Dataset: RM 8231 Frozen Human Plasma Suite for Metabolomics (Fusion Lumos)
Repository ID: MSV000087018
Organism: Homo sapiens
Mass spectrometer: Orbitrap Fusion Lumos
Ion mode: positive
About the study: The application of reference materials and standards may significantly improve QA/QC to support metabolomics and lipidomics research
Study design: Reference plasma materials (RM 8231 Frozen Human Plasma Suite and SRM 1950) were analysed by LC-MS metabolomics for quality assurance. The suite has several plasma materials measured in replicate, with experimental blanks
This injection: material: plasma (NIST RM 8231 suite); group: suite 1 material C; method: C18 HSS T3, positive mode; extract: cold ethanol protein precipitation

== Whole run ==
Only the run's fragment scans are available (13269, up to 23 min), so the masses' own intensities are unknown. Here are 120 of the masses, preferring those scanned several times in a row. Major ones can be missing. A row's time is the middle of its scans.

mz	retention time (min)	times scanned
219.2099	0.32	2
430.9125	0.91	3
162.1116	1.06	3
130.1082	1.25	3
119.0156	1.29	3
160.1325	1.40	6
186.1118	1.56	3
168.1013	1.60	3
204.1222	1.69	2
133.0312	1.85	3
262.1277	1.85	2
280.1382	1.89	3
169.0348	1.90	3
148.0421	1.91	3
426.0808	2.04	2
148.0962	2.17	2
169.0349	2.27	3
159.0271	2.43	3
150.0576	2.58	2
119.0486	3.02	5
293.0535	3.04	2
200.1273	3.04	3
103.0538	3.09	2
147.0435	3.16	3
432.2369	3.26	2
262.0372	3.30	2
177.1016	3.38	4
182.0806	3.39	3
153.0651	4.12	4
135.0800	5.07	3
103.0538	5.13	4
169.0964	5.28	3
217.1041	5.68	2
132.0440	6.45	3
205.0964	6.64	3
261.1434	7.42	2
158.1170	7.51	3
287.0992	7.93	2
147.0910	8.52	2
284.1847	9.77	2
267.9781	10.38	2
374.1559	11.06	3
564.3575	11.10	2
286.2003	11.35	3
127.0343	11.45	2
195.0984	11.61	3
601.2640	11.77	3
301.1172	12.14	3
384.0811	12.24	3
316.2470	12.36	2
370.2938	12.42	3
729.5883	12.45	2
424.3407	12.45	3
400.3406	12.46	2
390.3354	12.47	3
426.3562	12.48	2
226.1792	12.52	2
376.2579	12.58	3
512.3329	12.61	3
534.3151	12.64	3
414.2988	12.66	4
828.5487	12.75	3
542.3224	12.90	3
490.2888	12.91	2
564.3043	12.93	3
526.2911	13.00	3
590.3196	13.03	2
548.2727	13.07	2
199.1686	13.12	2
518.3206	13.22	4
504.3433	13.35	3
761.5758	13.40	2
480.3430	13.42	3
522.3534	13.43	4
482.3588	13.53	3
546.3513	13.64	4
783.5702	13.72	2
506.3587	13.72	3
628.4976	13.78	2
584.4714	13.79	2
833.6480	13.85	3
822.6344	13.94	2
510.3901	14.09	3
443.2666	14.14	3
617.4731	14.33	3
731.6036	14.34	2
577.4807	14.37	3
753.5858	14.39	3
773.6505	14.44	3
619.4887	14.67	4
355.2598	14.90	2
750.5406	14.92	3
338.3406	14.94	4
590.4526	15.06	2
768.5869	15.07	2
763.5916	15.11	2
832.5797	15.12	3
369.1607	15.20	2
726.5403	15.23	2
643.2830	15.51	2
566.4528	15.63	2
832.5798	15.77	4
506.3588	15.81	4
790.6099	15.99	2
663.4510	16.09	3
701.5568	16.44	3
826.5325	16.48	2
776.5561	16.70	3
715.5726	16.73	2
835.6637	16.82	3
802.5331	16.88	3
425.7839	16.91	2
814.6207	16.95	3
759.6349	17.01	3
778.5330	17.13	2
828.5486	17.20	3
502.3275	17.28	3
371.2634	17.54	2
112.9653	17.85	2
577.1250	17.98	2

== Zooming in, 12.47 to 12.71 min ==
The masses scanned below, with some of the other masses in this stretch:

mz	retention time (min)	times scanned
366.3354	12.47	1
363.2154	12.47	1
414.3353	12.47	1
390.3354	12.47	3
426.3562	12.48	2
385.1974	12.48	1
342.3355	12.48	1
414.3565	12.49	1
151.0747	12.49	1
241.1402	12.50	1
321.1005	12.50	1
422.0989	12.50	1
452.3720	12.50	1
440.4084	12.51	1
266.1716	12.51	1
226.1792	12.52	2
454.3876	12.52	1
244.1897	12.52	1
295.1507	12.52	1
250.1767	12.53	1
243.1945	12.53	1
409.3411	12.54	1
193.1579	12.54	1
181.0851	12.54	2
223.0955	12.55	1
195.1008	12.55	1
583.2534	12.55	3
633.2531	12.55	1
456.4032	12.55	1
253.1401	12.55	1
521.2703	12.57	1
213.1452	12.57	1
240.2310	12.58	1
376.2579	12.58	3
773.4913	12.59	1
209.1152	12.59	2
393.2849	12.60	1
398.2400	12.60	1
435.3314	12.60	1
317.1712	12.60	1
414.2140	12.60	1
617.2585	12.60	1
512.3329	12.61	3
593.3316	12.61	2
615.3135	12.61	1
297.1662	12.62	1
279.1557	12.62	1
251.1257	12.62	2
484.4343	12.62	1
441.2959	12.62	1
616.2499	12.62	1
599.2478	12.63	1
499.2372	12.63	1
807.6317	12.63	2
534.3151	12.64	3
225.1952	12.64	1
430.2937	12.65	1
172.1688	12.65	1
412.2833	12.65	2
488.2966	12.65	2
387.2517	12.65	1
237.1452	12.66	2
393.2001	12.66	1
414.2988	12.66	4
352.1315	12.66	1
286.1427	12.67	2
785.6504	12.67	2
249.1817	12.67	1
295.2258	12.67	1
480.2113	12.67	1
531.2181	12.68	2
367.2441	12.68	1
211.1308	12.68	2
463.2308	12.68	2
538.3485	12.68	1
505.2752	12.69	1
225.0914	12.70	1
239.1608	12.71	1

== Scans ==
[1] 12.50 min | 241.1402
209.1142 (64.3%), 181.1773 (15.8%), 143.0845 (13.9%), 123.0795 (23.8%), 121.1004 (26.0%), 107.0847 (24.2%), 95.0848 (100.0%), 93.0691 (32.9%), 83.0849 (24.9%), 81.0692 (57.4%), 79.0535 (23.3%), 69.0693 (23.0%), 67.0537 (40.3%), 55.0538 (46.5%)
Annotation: C11H22NaO4+; most likely C11H22O4 as [M+Na]+. No structure assigned.
Fragment ions: 55.0538 C4H7+ | 67.0537 C5H7+ | 69.0693 C5H9+ | 79.0535 C6H7+ | 81.0692 C6H9+ | 83.0849 C6H11+ | 93.0691 C7H9+ | 95.0848 C7H11+ | 107.0847 C8H11+ | 121.1004 C9H13+ | 123.0795 C8H11O+ | 209.1142 C10H18NaO3+

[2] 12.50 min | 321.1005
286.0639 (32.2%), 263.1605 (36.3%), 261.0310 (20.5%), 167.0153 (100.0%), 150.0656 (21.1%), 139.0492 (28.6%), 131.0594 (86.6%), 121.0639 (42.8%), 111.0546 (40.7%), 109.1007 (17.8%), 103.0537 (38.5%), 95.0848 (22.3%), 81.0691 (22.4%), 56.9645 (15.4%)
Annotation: C14H17N4O3S+; most likely C14H16N4O3S as [M+H]+. No structure assigned.
Structure candidates for C14H16N4O3S [M+H]+, most likely first: Cc1cnc(C(=O)NCCc2ccc(S(N)(=O)=O)cc2)cn1 (0.48) | Cc1cncc(C(=O)NCCc2ccc(S(N)(=O)=O)cc2)n1 (0.14) | not listed (0.38)
Fragment ions: 81.0691 C6H9+ | 95.0848 C7H11+ | 103.0537 C8H7+ | 109.1007 C8H13+ | 111.0546 C5H7N2O+ | 121.0639 C8H9O+ | 131.0594 C8H7N2+ | 139.0492 C6H7N2O2+ | 150.0656 C7H8N3O+ | 167.0153 C8H7O2S+ | 261.0310 C12H9N2O3S+

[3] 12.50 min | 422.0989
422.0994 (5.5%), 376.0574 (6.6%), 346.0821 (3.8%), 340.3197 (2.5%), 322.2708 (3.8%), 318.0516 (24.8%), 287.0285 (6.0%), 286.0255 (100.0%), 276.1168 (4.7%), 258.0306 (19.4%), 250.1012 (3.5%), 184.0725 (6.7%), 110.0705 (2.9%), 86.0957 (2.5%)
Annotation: C20H20ClNO7, seen as [M+H]+; assigned to O-Des[2-aminoethyl]-O-carboxymethyl dehydroamlodipine, CCOC(=O)c1c(COCC(=O)O)nc(C)c(C(=O)OC)c1-c1ccccc1Cl.

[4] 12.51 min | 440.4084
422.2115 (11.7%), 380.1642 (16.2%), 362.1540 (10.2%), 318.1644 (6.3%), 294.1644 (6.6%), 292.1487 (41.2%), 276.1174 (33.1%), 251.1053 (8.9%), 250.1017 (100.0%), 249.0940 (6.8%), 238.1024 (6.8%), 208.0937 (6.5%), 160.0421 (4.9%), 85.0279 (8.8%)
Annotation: Best ion formula, uncertain: C27H54NO3+. This scan alone may not settle the call. Much of the strong signal is not assigned to this ion.

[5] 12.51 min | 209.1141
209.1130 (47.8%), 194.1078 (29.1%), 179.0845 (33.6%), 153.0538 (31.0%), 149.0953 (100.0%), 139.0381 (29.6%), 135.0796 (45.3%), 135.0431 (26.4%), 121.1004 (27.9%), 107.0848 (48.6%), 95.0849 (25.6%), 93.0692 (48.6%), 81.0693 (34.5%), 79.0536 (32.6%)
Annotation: Best ion formula, uncertain: C10H18NaO3+. The call may need more than this one scan.
Fragment ions: 79.0536 C6H7+ | 81.0693 C6H9+ | 93.0692 C7H9+ | 95.0849 C7H11+ | 107.0848 C8H11+ | 121.1004 C9H13+ | 135.0796 C9H11O+ | 149.0953 C10H13O+ | 209.1130 C10H18NaO3+ (precursor)

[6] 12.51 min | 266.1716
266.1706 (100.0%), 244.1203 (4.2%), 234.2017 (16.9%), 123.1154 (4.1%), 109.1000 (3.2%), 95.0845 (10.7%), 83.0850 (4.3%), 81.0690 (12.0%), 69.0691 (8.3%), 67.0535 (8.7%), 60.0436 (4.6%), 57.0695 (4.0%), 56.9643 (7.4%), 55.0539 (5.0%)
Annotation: C13H25NNaO3+; most likely C13H25NO3 as [M+Na]+. No structure assigned. Another ion of the same compound would help confirm this.
Fragment ions: 55.0539 C4H7+ | 57.0695 C4H9+ | 60.0436 C2H6NO+ | 67.0535 C5H7+ | 69.0691 C5H9+ | 81.0690 C6H9+ | 83.0850 C6H11+ | 95.0845 C7H11+ | 109.1000 C8H13+ | 123.1154 C9H15+ | 266.1706 C13H25NNaO3+ (precursor)

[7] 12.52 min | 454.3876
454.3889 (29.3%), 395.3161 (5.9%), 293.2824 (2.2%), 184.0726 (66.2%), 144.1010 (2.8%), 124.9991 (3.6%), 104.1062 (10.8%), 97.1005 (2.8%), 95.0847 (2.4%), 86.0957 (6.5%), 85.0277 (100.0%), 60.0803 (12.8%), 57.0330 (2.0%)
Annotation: Fragments with one fitting formula: 104.1062 C5H14NO+, 86.0957 C5H12N+, 85.0277 C4H5O2+, 60.0803 C3H10N+. Possible markers: 85.0277 (the acylcarnitine marker). No formula scored well. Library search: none.

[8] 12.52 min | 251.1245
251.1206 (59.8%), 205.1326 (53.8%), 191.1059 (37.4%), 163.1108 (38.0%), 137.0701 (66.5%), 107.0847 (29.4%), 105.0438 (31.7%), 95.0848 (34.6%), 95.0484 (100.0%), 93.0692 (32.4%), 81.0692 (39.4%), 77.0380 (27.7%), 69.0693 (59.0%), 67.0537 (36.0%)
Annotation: Fragments with one fitting formula: 107.0847 C8H11+, 105.0438 C6H5N2+, 95.0848 C7H11+, 95.0484 C6H7O+, 93.0692 C7H9+, 81.0692 C6H9+, 69.0693 C5H9+, 67.0537 C5H7+. No formula scored well. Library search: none.

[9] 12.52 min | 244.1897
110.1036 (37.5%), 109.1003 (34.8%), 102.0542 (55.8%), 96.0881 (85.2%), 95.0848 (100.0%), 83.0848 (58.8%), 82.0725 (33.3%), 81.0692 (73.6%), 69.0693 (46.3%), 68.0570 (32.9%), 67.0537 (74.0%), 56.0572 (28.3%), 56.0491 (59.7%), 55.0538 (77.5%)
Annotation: Appears at about the same time as scan 6, and the two masses fit one molecule, C13H25NO3, as [M+Na]+ there and [M+H]+ here. So this ion is probably C13H26NO3+.
Fragment ions: 55.0538 C4H7+ | 56.0491 C3H6N+ | 67.0537 C5H7+ | 69.0693 C5H9+ | 81.0692 C6H9+ | 83.0848 C6H11+ | 95.0848 C7H11+ | 102.0542 C4H8NO2+ | 109.1003 C8H13+

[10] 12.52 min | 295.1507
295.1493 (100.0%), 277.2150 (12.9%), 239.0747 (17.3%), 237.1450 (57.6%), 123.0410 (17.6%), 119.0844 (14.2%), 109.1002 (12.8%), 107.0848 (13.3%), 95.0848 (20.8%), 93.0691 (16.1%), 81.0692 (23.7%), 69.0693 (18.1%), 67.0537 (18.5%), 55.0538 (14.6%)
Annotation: Best ion formula, uncertain: C14H24NaO5+. The call may need more than this one scan.
Structure candidates for C14H24O5 [M+Na]+, most likely first: CC(=O)OC1CC(C(C)(C)O)C(OC(C)=O)CC1C (0.23) | CC(=O)OCC(C)C1OCC(OC(C)=O)C(C)C1C (0.04) | CCC1(C(C)C)OC(OC(C)=O)C(OC(C)=O)C1C (0.03) | [(3R,4S)-2-acetyloxy-4,5,5-triethyloxolan-3-yl] acetate, CCC1C(OC(C)=O)C(OC(C)=O)OC1(CC)CC (0.03) | not listed (0.67)
Fragment ions: 55.0538 C4H7+ | 67.0537 C5H7+ | 69.0693 C5H9+ | 81.0692 C6H9+ | 93.0691 C7H9+ | 95.0848 C7H11+ | 107.0848 C8H11+ | 109.1002 C8H13+ | 119.0844 C9H11+ | 123.0410 C5H8NaO2+ | 237.1450 C12H22NaO3+ | 295.1493 C14H24NaO5+ (precursor)

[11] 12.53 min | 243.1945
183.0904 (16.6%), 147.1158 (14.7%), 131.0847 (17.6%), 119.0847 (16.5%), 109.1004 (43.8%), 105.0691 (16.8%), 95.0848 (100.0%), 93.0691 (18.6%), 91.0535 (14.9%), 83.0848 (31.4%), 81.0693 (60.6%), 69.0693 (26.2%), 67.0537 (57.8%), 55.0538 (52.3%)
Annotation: C14H27O3+; most likely C14H26O3 as [M+H]+. No structure assigned.
Fragment ions: 55.0538 C4H7+ | 67.0537 C5H7+ | 69.0693 C5H9+ | 81.0693 C6H9+ | 83.0848 C6H11+ | 91.0535 C7H7+ | 93.0691 C7H9+ | 95.0848 C7H11+ | 105.0691 C8H9+ | 109.1004 C8H13+ | 119.0847 C9H11+ | 131.0847 C10H11+ | 147.1158 C11H15+

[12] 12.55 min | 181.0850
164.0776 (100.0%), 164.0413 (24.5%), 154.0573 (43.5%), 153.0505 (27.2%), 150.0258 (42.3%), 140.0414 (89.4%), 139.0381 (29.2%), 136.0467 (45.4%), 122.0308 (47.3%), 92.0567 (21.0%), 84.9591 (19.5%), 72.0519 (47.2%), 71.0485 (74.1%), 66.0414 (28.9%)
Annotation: Best ion formula, uncertain: C10H13O3+. This scan alone may not settle the call. Much of the strong signal is not assigned to this ion.

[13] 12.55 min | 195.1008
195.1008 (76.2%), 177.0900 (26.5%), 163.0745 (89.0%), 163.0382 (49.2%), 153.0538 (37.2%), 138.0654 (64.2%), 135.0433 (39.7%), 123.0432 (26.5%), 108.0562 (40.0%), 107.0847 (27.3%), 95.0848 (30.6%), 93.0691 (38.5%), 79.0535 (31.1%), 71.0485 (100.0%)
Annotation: Composition C11H15O3+; not identified further.
Fragment ions: 71.0485 C4H7O+ | 79.0535 C6H7+ | 93.0691 C7H9+ | 95.0848 C7H11+ | 107.0847 C8H11+ | 108.0562 C7H8O+• | 123.0432 C7H7O2+ | 135.0433 C8H7O2+ | 153.0538 C8H9O3+ | 163.0745 C10H11O2+ | 177.0900 C11H13O2+ | 195.1008 C11H15O3+ (precursor)

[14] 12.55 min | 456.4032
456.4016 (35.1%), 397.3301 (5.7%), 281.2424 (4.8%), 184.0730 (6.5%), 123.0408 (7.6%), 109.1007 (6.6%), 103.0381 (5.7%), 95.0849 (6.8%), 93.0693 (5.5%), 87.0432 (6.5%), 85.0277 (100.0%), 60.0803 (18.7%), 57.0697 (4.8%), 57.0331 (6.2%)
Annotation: [M+H]+ of CAR 20:0, C27H53NO4 (rule-based lipid annotation).
Fragment ions: 57.0331 C3H5O+ | 57.0697 C4H9+ | 60.0803 C3H10N+ | 85.0277 C4H5O2+ | 87.0432 C4H7O2+ | 93.0693 C7H9+ | 95.0849 C7H11+ | 103.0381 C4H7O3+ | 109.1007 C8H13+ | 456.4016 C27H54NO4+ (precursor)

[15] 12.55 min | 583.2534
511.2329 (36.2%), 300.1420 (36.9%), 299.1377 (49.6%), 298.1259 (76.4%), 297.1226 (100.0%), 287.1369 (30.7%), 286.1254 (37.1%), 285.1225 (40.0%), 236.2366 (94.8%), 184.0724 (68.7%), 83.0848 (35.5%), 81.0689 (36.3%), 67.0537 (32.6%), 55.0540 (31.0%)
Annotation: Fragments with one fitting formula: 83.0848 C6H11+, 81.0689 C6H9+, 67.0537 C5H7+, 55.0540 C4H7+. No formula scored well. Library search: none.

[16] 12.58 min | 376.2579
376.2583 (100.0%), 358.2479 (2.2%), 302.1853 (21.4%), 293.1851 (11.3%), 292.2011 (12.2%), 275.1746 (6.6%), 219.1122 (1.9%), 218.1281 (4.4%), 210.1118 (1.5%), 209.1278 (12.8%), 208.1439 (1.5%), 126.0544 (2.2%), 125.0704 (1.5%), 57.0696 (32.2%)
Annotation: [M+H]+ of C21H33N3O3, probably CC(C)(C)C(=O)Nc1cc(NC(=O)C(C)(C)C)cc(NC(=O)C(C)(C)C)c1.
Structure candidates for C21H33N3O3 [M+H]+, most likely first: CC(C)(C)C(=O)Nc1cc(NC(=O)C(C)(C)C)cc(NC(=O)C(C)(C)C)c1 (0.75) | not listed (0.25)
Fragment ions: 57.0696 C4H9+ from *C(C)(C)C | 125.0704 C6H9N2O+ | 126.0544 C6H8NO2+ | 208.1439 C11H18N3O+ | 209.1278 C11H17N2O2+ | 210.1118 C11H16NO3+ | 218.1281 C12H16N3O+ | 219.1122 C12H15N2O2+ | 292.2011 C18H28O3+• | 302.1853 C19H26O3+• | 376.2583 C21H34N3O3+ (precursor)

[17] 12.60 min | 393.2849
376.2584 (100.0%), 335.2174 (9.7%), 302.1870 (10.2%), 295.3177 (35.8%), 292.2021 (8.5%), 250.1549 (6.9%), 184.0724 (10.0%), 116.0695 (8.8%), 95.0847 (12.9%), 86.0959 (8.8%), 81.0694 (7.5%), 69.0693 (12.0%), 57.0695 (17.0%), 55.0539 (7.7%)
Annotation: Comes out with scan 16, and the two masses fit one molecule, C21H33N3O3, as [M+H]+ there and [M+NH4]+ here. The ion is then C21H37N4O3+.

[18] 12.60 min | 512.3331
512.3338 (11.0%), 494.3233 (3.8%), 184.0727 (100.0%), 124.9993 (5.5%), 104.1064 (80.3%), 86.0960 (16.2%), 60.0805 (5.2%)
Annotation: Tentatively the lipid LPC 16:0;O (C24H50NO8P, [M+H]+).
Fragment ions: 60.0805 C3H10N+ | 86.0960 C5H12N+ | 104.1064 C5H14NO+ | 124.9993 C2H6O4P+ | 184.0727 C5H15NO4P+ | 512.3338 C24H51NO8P+ (precursor)

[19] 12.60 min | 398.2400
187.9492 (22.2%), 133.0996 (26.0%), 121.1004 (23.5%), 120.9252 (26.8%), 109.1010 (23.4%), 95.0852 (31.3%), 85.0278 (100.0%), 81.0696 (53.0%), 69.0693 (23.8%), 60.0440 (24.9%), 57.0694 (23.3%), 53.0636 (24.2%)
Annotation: Appears at about the same time as scan 16, and together they fit one molecule, C21H33N3O3, as [M+H]+ there and [M+Na]+ here. That would make the ion C21H33N3NaO3+.
Fragment ions: 57.0694 C4H9+ | 60.0440 C2H6NO+ | 69.0693 C5H9+ | 81.0696 C6H9+ | 85.0278 C4H5O2+ | 95.0852 C7H11+ | 109.1010 C8H13+ | 121.1004 C9H13+ | 133.0996 C10H13+

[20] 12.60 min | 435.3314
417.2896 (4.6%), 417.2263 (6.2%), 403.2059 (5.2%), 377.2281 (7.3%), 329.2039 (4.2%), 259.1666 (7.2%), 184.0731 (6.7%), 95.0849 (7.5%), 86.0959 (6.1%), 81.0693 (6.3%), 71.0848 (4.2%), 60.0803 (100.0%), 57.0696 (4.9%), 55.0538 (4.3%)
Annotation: Fragments with one fitting formula: 95.0849 C7H11+, 86.0959 C5H12N+, 81.0693 C6H9+, 60.0803 C3H10N+. Candidate ion formulas, none certain: C24H43N4O3+, score 0.21. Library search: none.

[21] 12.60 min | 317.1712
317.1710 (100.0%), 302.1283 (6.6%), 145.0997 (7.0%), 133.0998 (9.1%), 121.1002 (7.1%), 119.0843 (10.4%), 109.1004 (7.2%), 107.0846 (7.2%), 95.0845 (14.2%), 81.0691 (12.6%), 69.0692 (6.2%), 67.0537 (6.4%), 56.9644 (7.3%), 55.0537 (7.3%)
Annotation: Best ion formula, uncertain: C17H26NaO4+.
Fragment ions: 55.0537 C4H7+ | 67.0537 C5H7+ | 69.0692 C5H9+ | 81.0691 C6H9+ | 95.0845 C7H11+ | 107.0846 C8H11+ | 109.1004 C8H13+ | 119.0843 C9H11+ | 121.1002 C9H13+ | 133.0998 C10H13+ | 145.0997 C11H13+ | 317.1710 C17H26NaO4+ (precursor)

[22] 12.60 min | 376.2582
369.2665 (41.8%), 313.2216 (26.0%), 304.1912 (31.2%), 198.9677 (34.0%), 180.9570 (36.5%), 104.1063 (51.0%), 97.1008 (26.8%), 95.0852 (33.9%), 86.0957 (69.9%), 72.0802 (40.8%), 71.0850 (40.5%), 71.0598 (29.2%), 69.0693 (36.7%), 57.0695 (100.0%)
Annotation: Best ion formula, uncertain: C21H34N3O3+.
Fragment ions: 57.0695 C4H9+ | 69.0693 C5H9+ | 71.0598 C3H7N2+ | 71.0850 C5H11+ | 72.0802 C4H10N+ | 86.0957 C5H12N+ | 95.0852 C7H11+ | 97.1008 C7H13+ | 104.1063 C5H14NO+ | 304.1912 C21H24N2+•

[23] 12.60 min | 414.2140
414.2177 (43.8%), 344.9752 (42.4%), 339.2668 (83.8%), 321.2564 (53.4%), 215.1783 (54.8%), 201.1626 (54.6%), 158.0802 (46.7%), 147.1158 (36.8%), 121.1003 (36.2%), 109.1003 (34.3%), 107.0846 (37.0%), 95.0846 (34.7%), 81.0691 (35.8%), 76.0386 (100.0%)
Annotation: Elutes with scan 16, and the two masses fit one molecule, C21H33N3O3, as [M+H]+ there and [M+K]+ here. The ion is then C21H33KN3O3+.
Fragment ions: 76.0386 C2H6NO2+ | 81.0691 C6H9+ | 95.0846 C7H11+ | 107.0846 C8H11+ | 109.1003 C8H13+ | 121.1003 C9H13+ | 147.1158 C11H15+ | 158.0802 C7H12NO3+ | 201.1626 C15H21+ | 215.1783 C16H23+

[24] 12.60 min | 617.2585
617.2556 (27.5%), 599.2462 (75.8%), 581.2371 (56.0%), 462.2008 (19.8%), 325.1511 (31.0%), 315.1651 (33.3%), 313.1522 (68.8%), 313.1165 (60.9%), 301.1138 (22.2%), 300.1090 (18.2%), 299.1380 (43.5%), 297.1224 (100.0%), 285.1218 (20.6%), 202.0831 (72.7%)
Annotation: C33H37N4O8+; most likely C33H36N4O8 as [M+H]+. No structure assigned.
Fragment ions: 285.1218 C16H17N2O3+ | 300.1090 C16H16N2O4+• | 301.1138 C13H19NO7+• | 313.1165 C17H17N2O4+ | 313.1522 C18H21N2O3+ | 315.1651 C15H25NO6+• | 581.2371 C33H33N4O6+ | 599.2462 C33H35N4O7+ | 617.2556 C33H37N4O8+ (precursor)

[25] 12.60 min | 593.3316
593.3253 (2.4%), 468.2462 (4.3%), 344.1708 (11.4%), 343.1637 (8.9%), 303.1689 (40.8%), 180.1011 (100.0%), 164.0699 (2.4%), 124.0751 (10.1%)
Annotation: [M+H]+ of C33H44N4O6, probably Urobilinogen, CCC1=C(C)C(Cc2[nH]c(Cc3[nH]c(CC4NC(=O)C(C)=C4CC)c(C)c3CCC(=O)O)c(CCC(=O)O)c2C)NC1=O.
Structure candidates for C33H44N4O6 [M+H]+, most likely first: Urobilinogen, CCC1=C(C)C(Cc2[nH]c(Cc3[nH]c(CC4NC(=O)C(C)=C4CC)c(C)c3CCC(=O)O)c(CCC(=O)O)c2C)NC1=O (0.70) | CCC1=C(C)C(Cc2[nH]c(Cc3[nH]c(CC4NC(=O)C(CC)=C4C)c(C)c3CCC(=O)O)c(CCC(=O)O)c2C)NC1=O (0.06) | not listed (0.24)
Fragment ions: 124.0751 C7H10NO+ | 180.1011 C10H14NO2+ | 303.1689 C17H23N2O3+ | 343.1637 C19H23N2O4+ | 344.1708 C19H24N2O4+• | 468.2462 C26H34N3O5+ | 593.3253 C33H45N4O6+ (precursor)

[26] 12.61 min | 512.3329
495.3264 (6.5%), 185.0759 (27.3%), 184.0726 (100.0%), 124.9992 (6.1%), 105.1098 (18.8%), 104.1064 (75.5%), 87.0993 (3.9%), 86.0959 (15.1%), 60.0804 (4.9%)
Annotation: Tentatively the lipid LPC 16:0;O (C24H50NO8P, [M+H]+).
Fragment ions: 60.0804 C3H10N+ | 86.0959 C5H12N+ | 104.1064 C5H14NO+ | 124.9992 C2H6O4P+ | 184.0726 C5H15NO4P+

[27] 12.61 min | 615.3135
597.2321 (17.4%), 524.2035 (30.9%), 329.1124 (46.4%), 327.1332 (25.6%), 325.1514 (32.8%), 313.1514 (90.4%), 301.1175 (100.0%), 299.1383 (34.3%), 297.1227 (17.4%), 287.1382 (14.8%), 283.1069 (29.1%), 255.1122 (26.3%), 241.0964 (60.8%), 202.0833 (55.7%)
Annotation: Elutes with scan 25, and together they fit one molecule, C33H44N4O6, as [M+H]+ there and [M+Na]+ here. The ion is then C33H44N4NaO6+.
Structure candidates for C33H44N4O6 [M+Na]+, most likely first: Urobilinogen, CCC1=C(C)C(Cc2[nH]c(Cc3[nH]c(CC4NC(=O)C(C)=C4CC)c(C)c3CCC(=O)O)c(CCC(=O)O)c2C)NC1=O (0.29) | not listed (0.71)
Fragment ions: 283.1069 C19H16NaO+ | 287.1382 C19H20NaO+ | 297.1227 C20H18NaO+ | 299.1383 C20H20NaO+ | 301.1175 C19H18NaO2+ | 325.1514 C19H21N2O3+ | 327.1332 C21H20NaO2+ | 329.1124 C20H18NaO3+

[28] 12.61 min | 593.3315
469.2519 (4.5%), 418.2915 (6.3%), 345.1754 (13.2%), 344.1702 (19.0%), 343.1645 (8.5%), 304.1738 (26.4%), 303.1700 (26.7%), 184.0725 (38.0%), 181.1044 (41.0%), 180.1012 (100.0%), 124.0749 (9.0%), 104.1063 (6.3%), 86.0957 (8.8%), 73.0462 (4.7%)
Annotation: Fragments with one fitting formula: 124.0749 C7H10NO+, 104.1063 C5H14NO+, 86.0957 C5H12N+. Candidate ion formulas, none certain: C33H45N4O6+, score 0.08. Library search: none.

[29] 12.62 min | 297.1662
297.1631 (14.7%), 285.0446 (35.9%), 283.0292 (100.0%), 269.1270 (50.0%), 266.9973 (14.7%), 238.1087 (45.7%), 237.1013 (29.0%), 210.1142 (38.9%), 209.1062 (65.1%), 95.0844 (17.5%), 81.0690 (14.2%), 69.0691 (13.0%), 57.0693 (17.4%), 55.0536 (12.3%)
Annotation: Fragments with one fitting formula: 95.0844 C7H11+, 81.0690 C6H9+, 69.0691 C5H9+, 57.0693 C4H9+, 55.0536 C4H7+. No formula scored well. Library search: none.

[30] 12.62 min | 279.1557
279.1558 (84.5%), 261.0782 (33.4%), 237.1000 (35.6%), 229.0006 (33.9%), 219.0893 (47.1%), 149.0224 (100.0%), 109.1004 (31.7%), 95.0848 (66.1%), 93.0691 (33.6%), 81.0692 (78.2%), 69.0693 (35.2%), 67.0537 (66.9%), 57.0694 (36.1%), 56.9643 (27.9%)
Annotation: Fragments with one fitting formula: 109.1004 C8H13+, 95.0848 C7H11+, 93.0691 C7H9+, 81.0692 C6H9+, 69.0693 C5H9+, 67.0537 C5H7+, 57.0694 C4H9+. No formula scored well. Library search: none.

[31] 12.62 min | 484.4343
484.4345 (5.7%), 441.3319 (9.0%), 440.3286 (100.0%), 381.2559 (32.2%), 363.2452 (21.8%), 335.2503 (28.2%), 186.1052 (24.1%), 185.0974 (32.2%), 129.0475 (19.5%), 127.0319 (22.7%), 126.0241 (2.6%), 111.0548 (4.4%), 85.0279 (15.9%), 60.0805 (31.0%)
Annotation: Best ion formula, uncertain: C29H58NO4+. This scan alone may not settle the call. Much of the strong signal is not assigned to this ion.

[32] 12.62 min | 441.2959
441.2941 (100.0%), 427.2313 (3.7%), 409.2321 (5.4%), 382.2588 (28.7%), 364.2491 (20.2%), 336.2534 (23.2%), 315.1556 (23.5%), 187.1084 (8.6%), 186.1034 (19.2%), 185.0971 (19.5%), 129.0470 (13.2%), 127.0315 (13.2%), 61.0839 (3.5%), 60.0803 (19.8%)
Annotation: Best ion formula, uncertain: C26H42NaO4+. This scan alone may not settle the call.

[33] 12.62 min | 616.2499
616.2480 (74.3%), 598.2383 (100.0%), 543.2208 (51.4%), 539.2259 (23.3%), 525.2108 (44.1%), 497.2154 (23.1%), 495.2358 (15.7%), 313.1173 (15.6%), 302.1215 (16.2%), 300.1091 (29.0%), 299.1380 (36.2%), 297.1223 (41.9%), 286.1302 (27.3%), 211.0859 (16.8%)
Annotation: Ion C28H35FN7O8+; neutral C28H34FN7O8, RDBE 15; structure open.
Fragment ions: 286.1302 C13H19FN2O4+• | 297.1223 C14H18FN2O4+ | 299.1380 C14H20FN2O4+ | 495.2358 C27H32FN4O4+ | 497.2154 C26H30FN4O5+ | 525.2108 C27H30FN4O6+ | 543.2208 C27H32FN4O7+ | 598.2383 C28H33FN7O7+ | 616.2480 C28H35FN7O8+ (precursor)

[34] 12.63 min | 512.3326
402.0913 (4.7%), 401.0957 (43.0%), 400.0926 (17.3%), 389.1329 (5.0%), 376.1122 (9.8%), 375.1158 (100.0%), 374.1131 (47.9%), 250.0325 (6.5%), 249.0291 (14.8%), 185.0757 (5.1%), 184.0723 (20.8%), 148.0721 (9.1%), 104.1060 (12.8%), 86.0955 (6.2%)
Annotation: Best ion formula, uncertain: C24H51NO8P+. Much of the strong signal is not assigned to this ion.

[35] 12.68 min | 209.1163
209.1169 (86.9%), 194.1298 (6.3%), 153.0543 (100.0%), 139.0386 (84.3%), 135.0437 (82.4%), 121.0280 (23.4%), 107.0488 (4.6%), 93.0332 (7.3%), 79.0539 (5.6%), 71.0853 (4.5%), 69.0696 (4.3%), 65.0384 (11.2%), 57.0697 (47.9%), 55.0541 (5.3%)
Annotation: C12H17O3+; most likely C12H16O3 as [M+H]+. No structure assigned.
Fragment ions: 55.0541 C4H7+ | 57.0697 C4H9+ | 65.0384 C5H5+ | 69.0696 C5H9+ | 71.0853 C5H11+ | 79.0539 C6H7+ | 93.0332 C6H5O+ | 107.0488 C7H7O+ | 121.0280 C7H5O2+ | 135.0437 C8H7O2+ | 139.0386 C7H7O3+ | 153.0543 C8H9O3+ | 209.1169 C12H17O3+ (precursor)

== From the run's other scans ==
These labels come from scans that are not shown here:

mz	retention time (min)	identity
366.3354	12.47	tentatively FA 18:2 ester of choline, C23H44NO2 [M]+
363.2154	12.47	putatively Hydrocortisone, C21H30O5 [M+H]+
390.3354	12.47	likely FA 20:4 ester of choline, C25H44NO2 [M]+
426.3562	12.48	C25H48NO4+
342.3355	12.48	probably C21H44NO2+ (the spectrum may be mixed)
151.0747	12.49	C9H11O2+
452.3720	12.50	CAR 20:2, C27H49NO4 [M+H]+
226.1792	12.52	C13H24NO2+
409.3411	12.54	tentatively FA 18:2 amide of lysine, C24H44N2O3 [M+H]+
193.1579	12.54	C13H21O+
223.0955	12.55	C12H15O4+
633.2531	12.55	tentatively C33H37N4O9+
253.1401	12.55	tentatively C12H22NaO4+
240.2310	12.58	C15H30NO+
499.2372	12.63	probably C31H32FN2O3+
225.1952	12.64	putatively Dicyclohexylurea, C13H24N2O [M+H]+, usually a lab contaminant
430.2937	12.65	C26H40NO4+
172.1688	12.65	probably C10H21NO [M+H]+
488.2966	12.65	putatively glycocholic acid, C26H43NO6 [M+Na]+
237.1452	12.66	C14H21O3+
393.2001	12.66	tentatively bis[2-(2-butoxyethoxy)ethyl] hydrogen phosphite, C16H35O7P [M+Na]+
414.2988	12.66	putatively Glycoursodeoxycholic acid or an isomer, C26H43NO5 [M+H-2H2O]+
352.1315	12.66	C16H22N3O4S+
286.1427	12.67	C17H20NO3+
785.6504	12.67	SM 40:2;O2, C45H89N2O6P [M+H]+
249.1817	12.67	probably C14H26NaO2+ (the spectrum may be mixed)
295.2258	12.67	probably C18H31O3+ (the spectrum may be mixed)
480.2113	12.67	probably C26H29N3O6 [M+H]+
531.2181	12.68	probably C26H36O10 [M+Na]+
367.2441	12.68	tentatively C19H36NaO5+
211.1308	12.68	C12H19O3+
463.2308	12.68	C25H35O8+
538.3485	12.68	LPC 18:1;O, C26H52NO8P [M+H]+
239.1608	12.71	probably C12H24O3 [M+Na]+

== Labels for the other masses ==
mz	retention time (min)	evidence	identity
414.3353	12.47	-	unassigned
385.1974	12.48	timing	probably [M+Na]+ of the molecule that gives 363.2154 (putatively Hydrocortisone)
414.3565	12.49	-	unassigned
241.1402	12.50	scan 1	probably C11H22O4 [M+Na]+
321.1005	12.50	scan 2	probably C14H16N4O3S [M+H]+
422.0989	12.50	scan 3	likely O-Des[2-aminoethyl]-O-carboxymethyl dehydroamlodipine, C20H20ClNO7 [M+H]+
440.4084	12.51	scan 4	tentatively C27H54NO3+ (the spectrum may be mixed)
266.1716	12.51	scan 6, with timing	probably [M+Na]+ of the molecule that gives 244.1897 (C13H25NO3)
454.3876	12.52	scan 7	unassigned
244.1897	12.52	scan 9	probably C13H25NO3 [M+H]+
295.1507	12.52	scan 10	tentatively C14H24NaO5+
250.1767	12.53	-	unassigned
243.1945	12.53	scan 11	probably C14H26O3 [M+H]+
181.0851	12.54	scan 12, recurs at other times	tentatively C10H13O3+ (the spectrum may be mixed) (perhaps background, or a peak's tail)
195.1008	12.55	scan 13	C11H15O3+
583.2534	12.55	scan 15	unassigned
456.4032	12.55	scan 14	CAR 20:0, C27H53NO4 [M+H]+
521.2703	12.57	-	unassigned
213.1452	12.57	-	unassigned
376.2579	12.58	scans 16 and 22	likely CC(C)(C)C(=O)Nc1cc(NC(=O)C(C)(C)C)cc(NC(=O)C(C)(C)C)c1, C21H33N3O3 [M+H]+, usually a lab contaminant
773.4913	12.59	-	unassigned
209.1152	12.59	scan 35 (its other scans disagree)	probably C12H16O3 [M+H]+
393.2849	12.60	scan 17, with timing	probably [M+NH4]+ of the molecule that gives 376.2579 (C21H33N3O3), usually a lab contaminant
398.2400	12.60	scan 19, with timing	probably [M+Na]+ of the molecule that gives 376.2579 (C21H33N3O3), usually a lab contaminant
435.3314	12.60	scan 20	unassigned
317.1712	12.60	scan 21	tentatively C17H26NaO4+
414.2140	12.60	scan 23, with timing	probably [M+K]+ of the molecule that gives 376.2579 (C21H33N3O3), usually a lab contaminant
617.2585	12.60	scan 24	probably C33H36N4O8 [M+H]+
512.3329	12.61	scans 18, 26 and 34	tentatively LPC 16:0;O, C24H50NO8P [M+H]+
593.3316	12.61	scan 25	likely Urobilinogen, C33H44N4O6 [M+H]+
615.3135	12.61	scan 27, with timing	probably [M+Na]+ of the molecule that gives 593.3316 (likely Urobilinogen)
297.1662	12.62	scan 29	unassigned
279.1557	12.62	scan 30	unassigned
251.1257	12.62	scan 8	unassigned
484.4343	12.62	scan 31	tentatively C29H58NO4+ (the spectrum may be mixed)
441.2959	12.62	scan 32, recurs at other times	tentatively C26H42NaO4+ (perhaps background, or a peak's tail)
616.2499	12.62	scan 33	C28H35FN7O8+
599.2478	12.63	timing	probably [M+H-H2O]+ of the molecule that gives 617.2585 (C33H36N4O8)
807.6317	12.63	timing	probably [M+Na]+ of the molecule that gives 785.6504 (SM 40:2;O2)
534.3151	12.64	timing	probably [M+Na]+ of the molecule that gives 512.3329 (tentatively LPC 16:0;O)
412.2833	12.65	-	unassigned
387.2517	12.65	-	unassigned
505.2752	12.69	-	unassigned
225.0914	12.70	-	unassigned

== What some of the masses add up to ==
- At 12.47 min, 2 masses probably come from one molecule, putatively Hydrocortisone (C21H30O5): 363.2154 [M+H]+ and 385.1974 [M+Na]+.
- At 12.52 min, 2 masses probably come from one molecule, C13H25NO3: 244.1897 [M+H]+ and 266.1716 [M+Na]+.
- At 12.58 min, 4 masses probably come from one molecule, likely CC(C)(C)C(=O)Nc1cc(NC(=O)C(C)(C)C)cc(NC(=O)C(C)(C)C)c1 (C21H33N3O3), usually a lab contaminant: 376.2579 [M+H]+, 398.2400 [M+Na]+, 393.2849 [M+NH4]+ and 414.2140 [M+K]+.
- At 12.60 min, 2 masses probably come from one molecule, C33H36N4O8: 617.2585 [M+H]+ and 599.2478 [M+H-H2O]+.
- At 12.61 min, 2 masses probably come from one molecule, tentatively LPC 16:0;O (C24H50NO8P): 512.3329 [M+H]+ and 534.3151 [M+Na]+.
- At 12.61 min, 2 masses probably come from one molecule, likely Urobilinogen (C33H44N4O6): 593.3316 [M+H]+ and 615.3135 [M+Na]+.
- At 12.67 min, 2 masses probably come from one molecule, SM 40:2;O2 (C45H89N2O6P): 785.6504 [M+H]+ and 807.6317 [M+Na]+.